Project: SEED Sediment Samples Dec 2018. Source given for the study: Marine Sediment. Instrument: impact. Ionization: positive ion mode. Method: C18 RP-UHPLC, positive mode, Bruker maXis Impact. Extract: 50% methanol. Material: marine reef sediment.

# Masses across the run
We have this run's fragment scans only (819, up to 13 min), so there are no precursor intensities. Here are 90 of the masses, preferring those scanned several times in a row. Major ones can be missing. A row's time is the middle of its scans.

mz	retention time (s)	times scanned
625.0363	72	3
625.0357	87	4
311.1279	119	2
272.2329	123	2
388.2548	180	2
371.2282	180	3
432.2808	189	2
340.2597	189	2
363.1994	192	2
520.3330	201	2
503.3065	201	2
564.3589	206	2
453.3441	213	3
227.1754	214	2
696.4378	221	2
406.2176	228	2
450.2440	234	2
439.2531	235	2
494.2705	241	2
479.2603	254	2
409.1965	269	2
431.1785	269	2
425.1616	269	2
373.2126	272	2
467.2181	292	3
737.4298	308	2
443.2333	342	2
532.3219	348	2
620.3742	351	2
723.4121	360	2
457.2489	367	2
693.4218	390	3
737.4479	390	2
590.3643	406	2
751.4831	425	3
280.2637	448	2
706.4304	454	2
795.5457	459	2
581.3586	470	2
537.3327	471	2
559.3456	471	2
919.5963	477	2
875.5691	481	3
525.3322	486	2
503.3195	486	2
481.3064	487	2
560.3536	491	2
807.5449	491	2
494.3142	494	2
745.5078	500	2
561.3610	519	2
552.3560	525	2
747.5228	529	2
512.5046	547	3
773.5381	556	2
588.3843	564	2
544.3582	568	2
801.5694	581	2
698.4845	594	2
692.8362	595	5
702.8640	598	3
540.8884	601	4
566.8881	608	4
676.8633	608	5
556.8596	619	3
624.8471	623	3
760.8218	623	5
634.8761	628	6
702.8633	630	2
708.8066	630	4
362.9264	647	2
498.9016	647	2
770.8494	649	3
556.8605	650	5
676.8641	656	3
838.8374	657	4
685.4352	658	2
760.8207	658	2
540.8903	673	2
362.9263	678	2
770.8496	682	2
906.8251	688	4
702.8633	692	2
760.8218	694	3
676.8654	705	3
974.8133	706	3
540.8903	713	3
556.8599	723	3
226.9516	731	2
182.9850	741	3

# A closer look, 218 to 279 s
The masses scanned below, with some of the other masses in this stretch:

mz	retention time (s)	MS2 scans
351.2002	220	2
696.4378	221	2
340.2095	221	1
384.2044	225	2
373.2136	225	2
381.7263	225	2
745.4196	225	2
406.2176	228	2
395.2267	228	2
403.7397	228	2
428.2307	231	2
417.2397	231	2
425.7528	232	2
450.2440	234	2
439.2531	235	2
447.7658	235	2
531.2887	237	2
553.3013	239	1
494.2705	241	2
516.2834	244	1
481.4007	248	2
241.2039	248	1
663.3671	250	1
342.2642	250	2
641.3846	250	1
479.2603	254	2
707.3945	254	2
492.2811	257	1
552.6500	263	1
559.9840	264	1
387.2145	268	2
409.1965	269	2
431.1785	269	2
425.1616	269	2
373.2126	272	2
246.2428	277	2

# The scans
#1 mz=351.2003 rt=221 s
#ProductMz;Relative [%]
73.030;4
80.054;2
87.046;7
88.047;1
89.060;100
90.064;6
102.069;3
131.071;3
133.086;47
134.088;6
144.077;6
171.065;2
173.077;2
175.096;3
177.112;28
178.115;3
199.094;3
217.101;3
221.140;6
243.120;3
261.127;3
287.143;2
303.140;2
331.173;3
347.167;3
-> Small ions: 144.077 C5H10N3O2+, 133.086 C6H13O3+, 89.060 C4H9O2+. Formula candidates: C16H31O8+ 0.19.

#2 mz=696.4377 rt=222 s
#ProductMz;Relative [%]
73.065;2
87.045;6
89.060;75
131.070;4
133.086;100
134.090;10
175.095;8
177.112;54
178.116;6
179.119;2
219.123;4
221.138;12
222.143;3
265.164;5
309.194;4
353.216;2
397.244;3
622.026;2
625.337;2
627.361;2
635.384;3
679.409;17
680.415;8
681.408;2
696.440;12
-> Likely HO-PEG15-OH, OCCOCCOCCOCCOCCOCCOCCOCCOCCOCCOCCOCCOCCOCCOCCO (C30H62O16, [M+NH4]+). Likely class: Organooxygen compounds.
Structure candidates for C30H62O16 [M+NH4]+, most likely first: HO-PEG15-OH, OCCOCCOCCOCCOCCOCCOCCOCCOCCOCCOCCOCCOCCOCCOCCO, p=0.75; something else, p=0.25
Fragment ions: 89.060 C4H9O2+; 131.070 C6H11O3+; 133.086 C6H13O3+; 177.112 C8H17O4+; 219.123 C10H19O5+; 221.138 C10H21O5+; 696.440 C30H66NO16+ (precursor)

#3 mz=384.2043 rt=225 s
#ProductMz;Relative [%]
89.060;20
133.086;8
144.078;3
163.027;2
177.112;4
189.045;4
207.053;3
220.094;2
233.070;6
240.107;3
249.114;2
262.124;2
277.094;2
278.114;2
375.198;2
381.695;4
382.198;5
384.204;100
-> Small ions: 133.086 C6H13O3+, 89.060 C4H9O2+.

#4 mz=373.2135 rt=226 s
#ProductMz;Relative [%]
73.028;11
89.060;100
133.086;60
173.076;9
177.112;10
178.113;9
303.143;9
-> Probably not a sample metabolite as such: magnesium adduct ion, MgC17H35NO4S+.

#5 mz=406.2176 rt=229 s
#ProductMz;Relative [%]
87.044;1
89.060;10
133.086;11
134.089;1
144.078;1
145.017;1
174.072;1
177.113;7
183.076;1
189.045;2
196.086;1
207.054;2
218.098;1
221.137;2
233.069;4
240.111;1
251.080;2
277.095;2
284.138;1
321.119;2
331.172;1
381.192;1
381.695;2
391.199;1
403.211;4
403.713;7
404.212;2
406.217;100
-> Small ions: 133.086 C6H13O3+, 89.060 C4H9O2+, 87.044 C4H7O2+.

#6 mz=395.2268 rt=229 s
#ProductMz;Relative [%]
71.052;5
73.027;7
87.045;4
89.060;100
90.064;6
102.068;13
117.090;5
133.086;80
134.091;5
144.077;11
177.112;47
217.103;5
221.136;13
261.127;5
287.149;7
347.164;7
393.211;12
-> Probably not a sample metabolite as such: magnesium adduct ion, MgC18H33N3O5+.

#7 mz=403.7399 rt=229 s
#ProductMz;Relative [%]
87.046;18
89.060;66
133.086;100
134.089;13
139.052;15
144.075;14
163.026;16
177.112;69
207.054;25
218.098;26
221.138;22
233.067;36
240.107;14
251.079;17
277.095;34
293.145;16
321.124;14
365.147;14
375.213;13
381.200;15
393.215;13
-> Small ions: 133.086 C6H13O3+, 89.060 C4H9O2+.

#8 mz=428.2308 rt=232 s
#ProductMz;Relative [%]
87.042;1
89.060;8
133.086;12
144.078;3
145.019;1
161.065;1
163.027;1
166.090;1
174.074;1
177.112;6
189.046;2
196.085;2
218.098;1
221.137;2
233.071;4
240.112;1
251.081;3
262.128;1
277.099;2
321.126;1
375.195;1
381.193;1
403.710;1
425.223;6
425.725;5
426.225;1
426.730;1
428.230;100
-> Small ions: 133.086 C6H13O3+, 89.060 C4H9O2+.

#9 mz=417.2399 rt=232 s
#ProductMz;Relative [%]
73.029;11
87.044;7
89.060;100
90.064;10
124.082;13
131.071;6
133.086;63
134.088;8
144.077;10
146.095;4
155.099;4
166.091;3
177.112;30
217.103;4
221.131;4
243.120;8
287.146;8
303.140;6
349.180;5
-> Probably not a sample metabolite as such: magnesium adduct ion, MgC13H37N4O9+.

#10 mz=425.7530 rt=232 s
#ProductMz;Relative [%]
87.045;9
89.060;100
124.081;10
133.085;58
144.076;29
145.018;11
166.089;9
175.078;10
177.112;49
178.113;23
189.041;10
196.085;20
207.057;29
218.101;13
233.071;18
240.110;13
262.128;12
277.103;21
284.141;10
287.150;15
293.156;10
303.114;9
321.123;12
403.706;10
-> Small ions: 144.076 C5H10N3O2+, 89.060 C4H9O2+.

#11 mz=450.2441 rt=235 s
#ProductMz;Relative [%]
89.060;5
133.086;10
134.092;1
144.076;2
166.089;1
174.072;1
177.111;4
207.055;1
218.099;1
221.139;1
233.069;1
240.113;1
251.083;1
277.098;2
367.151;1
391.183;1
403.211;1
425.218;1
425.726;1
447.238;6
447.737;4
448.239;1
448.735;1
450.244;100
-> Small ions: 133.086 C6H13O3+, 89.060 C4H9O2+.

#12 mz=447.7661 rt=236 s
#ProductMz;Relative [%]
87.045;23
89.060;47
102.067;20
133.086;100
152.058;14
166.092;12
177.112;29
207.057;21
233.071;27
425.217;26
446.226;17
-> Small ions: 133.086 C6H13O3+, 89.060 C4H9O2+.

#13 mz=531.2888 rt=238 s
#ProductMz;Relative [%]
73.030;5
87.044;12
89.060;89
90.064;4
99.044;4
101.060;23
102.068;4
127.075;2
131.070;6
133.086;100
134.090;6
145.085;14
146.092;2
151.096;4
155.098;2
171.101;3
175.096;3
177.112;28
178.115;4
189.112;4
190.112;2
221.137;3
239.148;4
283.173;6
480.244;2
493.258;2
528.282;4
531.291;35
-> Small ions: 133.086 C6H13O3+, 101.060 C5H9O2+, 89.060 C4H9O2+, 87.044 C4H7O2+.

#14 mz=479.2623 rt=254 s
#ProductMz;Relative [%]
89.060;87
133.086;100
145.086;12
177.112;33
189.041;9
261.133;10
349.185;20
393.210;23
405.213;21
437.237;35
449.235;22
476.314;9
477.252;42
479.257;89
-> Small ions: 145.086 C7H13O3+, 133.086 C6H13O3+, 89.060 C4H9O2+.

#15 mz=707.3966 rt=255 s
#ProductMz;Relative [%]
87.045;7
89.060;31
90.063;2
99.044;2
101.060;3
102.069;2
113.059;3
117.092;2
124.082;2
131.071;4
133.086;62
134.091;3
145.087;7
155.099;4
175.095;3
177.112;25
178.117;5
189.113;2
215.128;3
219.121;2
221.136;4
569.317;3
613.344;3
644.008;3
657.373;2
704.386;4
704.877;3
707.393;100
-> Small ions: 101.060 C5H9O2+, 89.060 C4H9O2+, 87.045 C4H7O2+.

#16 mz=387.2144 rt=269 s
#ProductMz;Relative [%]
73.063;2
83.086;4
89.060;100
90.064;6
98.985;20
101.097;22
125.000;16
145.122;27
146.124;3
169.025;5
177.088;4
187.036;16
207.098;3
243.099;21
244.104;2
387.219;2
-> Likely bis[2-(2-butoxyethoxy)ethyl] hydrogen phosphate, CCCCOCCOCCOP(=O)(O)OCCOCCOCCCC (C16H35O8P, [M+H]+).
Structure candidates for C16H35O8P [M+H]+, most likely first: bis[2-(2-butoxyethoxy)ethyl] hydrogen phosphate, CCCCOCCOCCOP(=O)(O)OCCOCCOCCCC, p=0.70; something else, p=0.30
Fragment ions: 83.086 C6H11+; 89.060 C4H9O2+; 98.985 H4O4P+; 101.097 C6H13O+; 125.000 C2H6O4P+; 145.122 C8H17O2+; 187.036 C4H12O6P+; 243.099 C8H20O6P+; 387.219 C16H36O8P+ (precursor)

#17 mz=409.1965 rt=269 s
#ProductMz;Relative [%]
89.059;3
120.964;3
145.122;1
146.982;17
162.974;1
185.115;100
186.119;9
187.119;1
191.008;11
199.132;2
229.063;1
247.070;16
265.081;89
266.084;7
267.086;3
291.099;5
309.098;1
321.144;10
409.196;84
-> Comes out with scan 16, and the two masses fit one molecule, C16H35O8P, as [M+H]+ there and [M+Na]+ here. Tentatively bis[2-(2-butoxyethoxy)ethyl] hydrogen phosphate, CCCCOCCOCCOP(=O)(O)OCCOCCOCCCC (C16H35O8P, [M+Na]+).
Structure candidates for C16H35O8P [M+Na]+, most likely first: bis[2-(2-butoxyethoxy)ethyl] hydrogen phosphate, CCCCOCCOCCOP(=O)(O)OCCOCCOCCCC, p=0.69; something else, p=0.31
Fragment ions: 146.982 C2H5NaO4P+; 185.115 C8H18NaO3+; 191.008 C4H9NaO5P+; 247.070 C8H17NaO5P+; 265.081 C8H19NaO6P+; 321.144 C12H27NaO6P+; 409.196 C16H35NaO8P+ (precursor)

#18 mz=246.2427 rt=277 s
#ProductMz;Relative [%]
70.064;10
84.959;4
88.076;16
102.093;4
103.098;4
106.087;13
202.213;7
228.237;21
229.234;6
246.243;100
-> Composition C14H32NO2+; not identified further. This scan alone may not settle the call.

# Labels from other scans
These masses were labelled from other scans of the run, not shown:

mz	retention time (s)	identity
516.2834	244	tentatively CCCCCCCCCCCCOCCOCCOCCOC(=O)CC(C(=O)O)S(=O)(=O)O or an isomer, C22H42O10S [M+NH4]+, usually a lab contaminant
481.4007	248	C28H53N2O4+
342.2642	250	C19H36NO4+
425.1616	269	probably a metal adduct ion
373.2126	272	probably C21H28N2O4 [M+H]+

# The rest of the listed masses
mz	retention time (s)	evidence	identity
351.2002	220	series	probably an ethoxylated polymer, one of a series with steps of C2H4O
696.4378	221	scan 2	likely HO-PEG15-OH, C30H62O16 [M+NH4]+, usually a lab contaminant
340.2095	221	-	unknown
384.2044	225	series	probably an ethoxylated polymer, one of a series with steps of C2H4O
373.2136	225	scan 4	probably a magnesium adduct ion, in a PEG-type series, so probably a contaminant
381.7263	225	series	probably an ethoxylated polymer, one of a series with steps of C2H4O
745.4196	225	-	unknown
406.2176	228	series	probably an ethoxylated polymer, one of a series with steps of C2H4O
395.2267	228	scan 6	probably a magnesium adduct ion, in a PEG-type series, so probably a contaminant
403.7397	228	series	probably an ethoxylated polymer, one of a series with steps of C2H4O
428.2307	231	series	probably an ethoxylated polymer, one of a series with steps of C2H4O
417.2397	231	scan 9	probably a magnesium adduct ion, in a PEG-type series, so probably a contaminant
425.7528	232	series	probably an ethoxylated polymer, one of a series with steps of C2H4O
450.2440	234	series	probably an ethoxylated polymer, one of a series with steps of C2H4O
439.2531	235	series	probably an ethoxylated polymer, one of a series with steps of C2H4O
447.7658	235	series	probably an ethoxylated polymer, one of a series with steps of C2H4O
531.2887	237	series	probably an ethoxylated polymer, one of a series with steps of C2H4O
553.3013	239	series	probably an ethoxylated polymer, one of a series with steps of C2H4O
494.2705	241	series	probably an ethoxylated polymer, one of a series with steps of C2H4O
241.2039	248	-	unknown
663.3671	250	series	probably an ethoxylated polymer, one of a series with steps of C2H4O
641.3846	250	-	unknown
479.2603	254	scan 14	unknown
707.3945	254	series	probably an ethoxylated polymer, one of a series with steps of C2H4O
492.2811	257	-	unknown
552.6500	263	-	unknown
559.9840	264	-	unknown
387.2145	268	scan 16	likely bis[2-(2-butoxyethoxy)ethyl] hydrogen phosphate, C16H35O8P [M+H]+, usually a lab contaminant
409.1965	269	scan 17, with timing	probably [M+Na]+ of the molecule that gives 387.2145 (C16H35O8P), usually a lab contaminant
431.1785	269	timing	probably [M+2Na-H]+ of the molecule that gives 387.2145 (C16H35O8P), usually a lab contaminant
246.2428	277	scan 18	probably C14H32NO2+

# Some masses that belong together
- At 268 s, 3 masses probably come from one molecule, likely bis[2-(2-butoxyethoxy)ethyl] hydrogen phosphate (C16H35O8P), usually a lab contaminant: 387.2145 [M+H]+, 409.1965 [M+Na]+ and 431.1785 [M+2Na-H]+.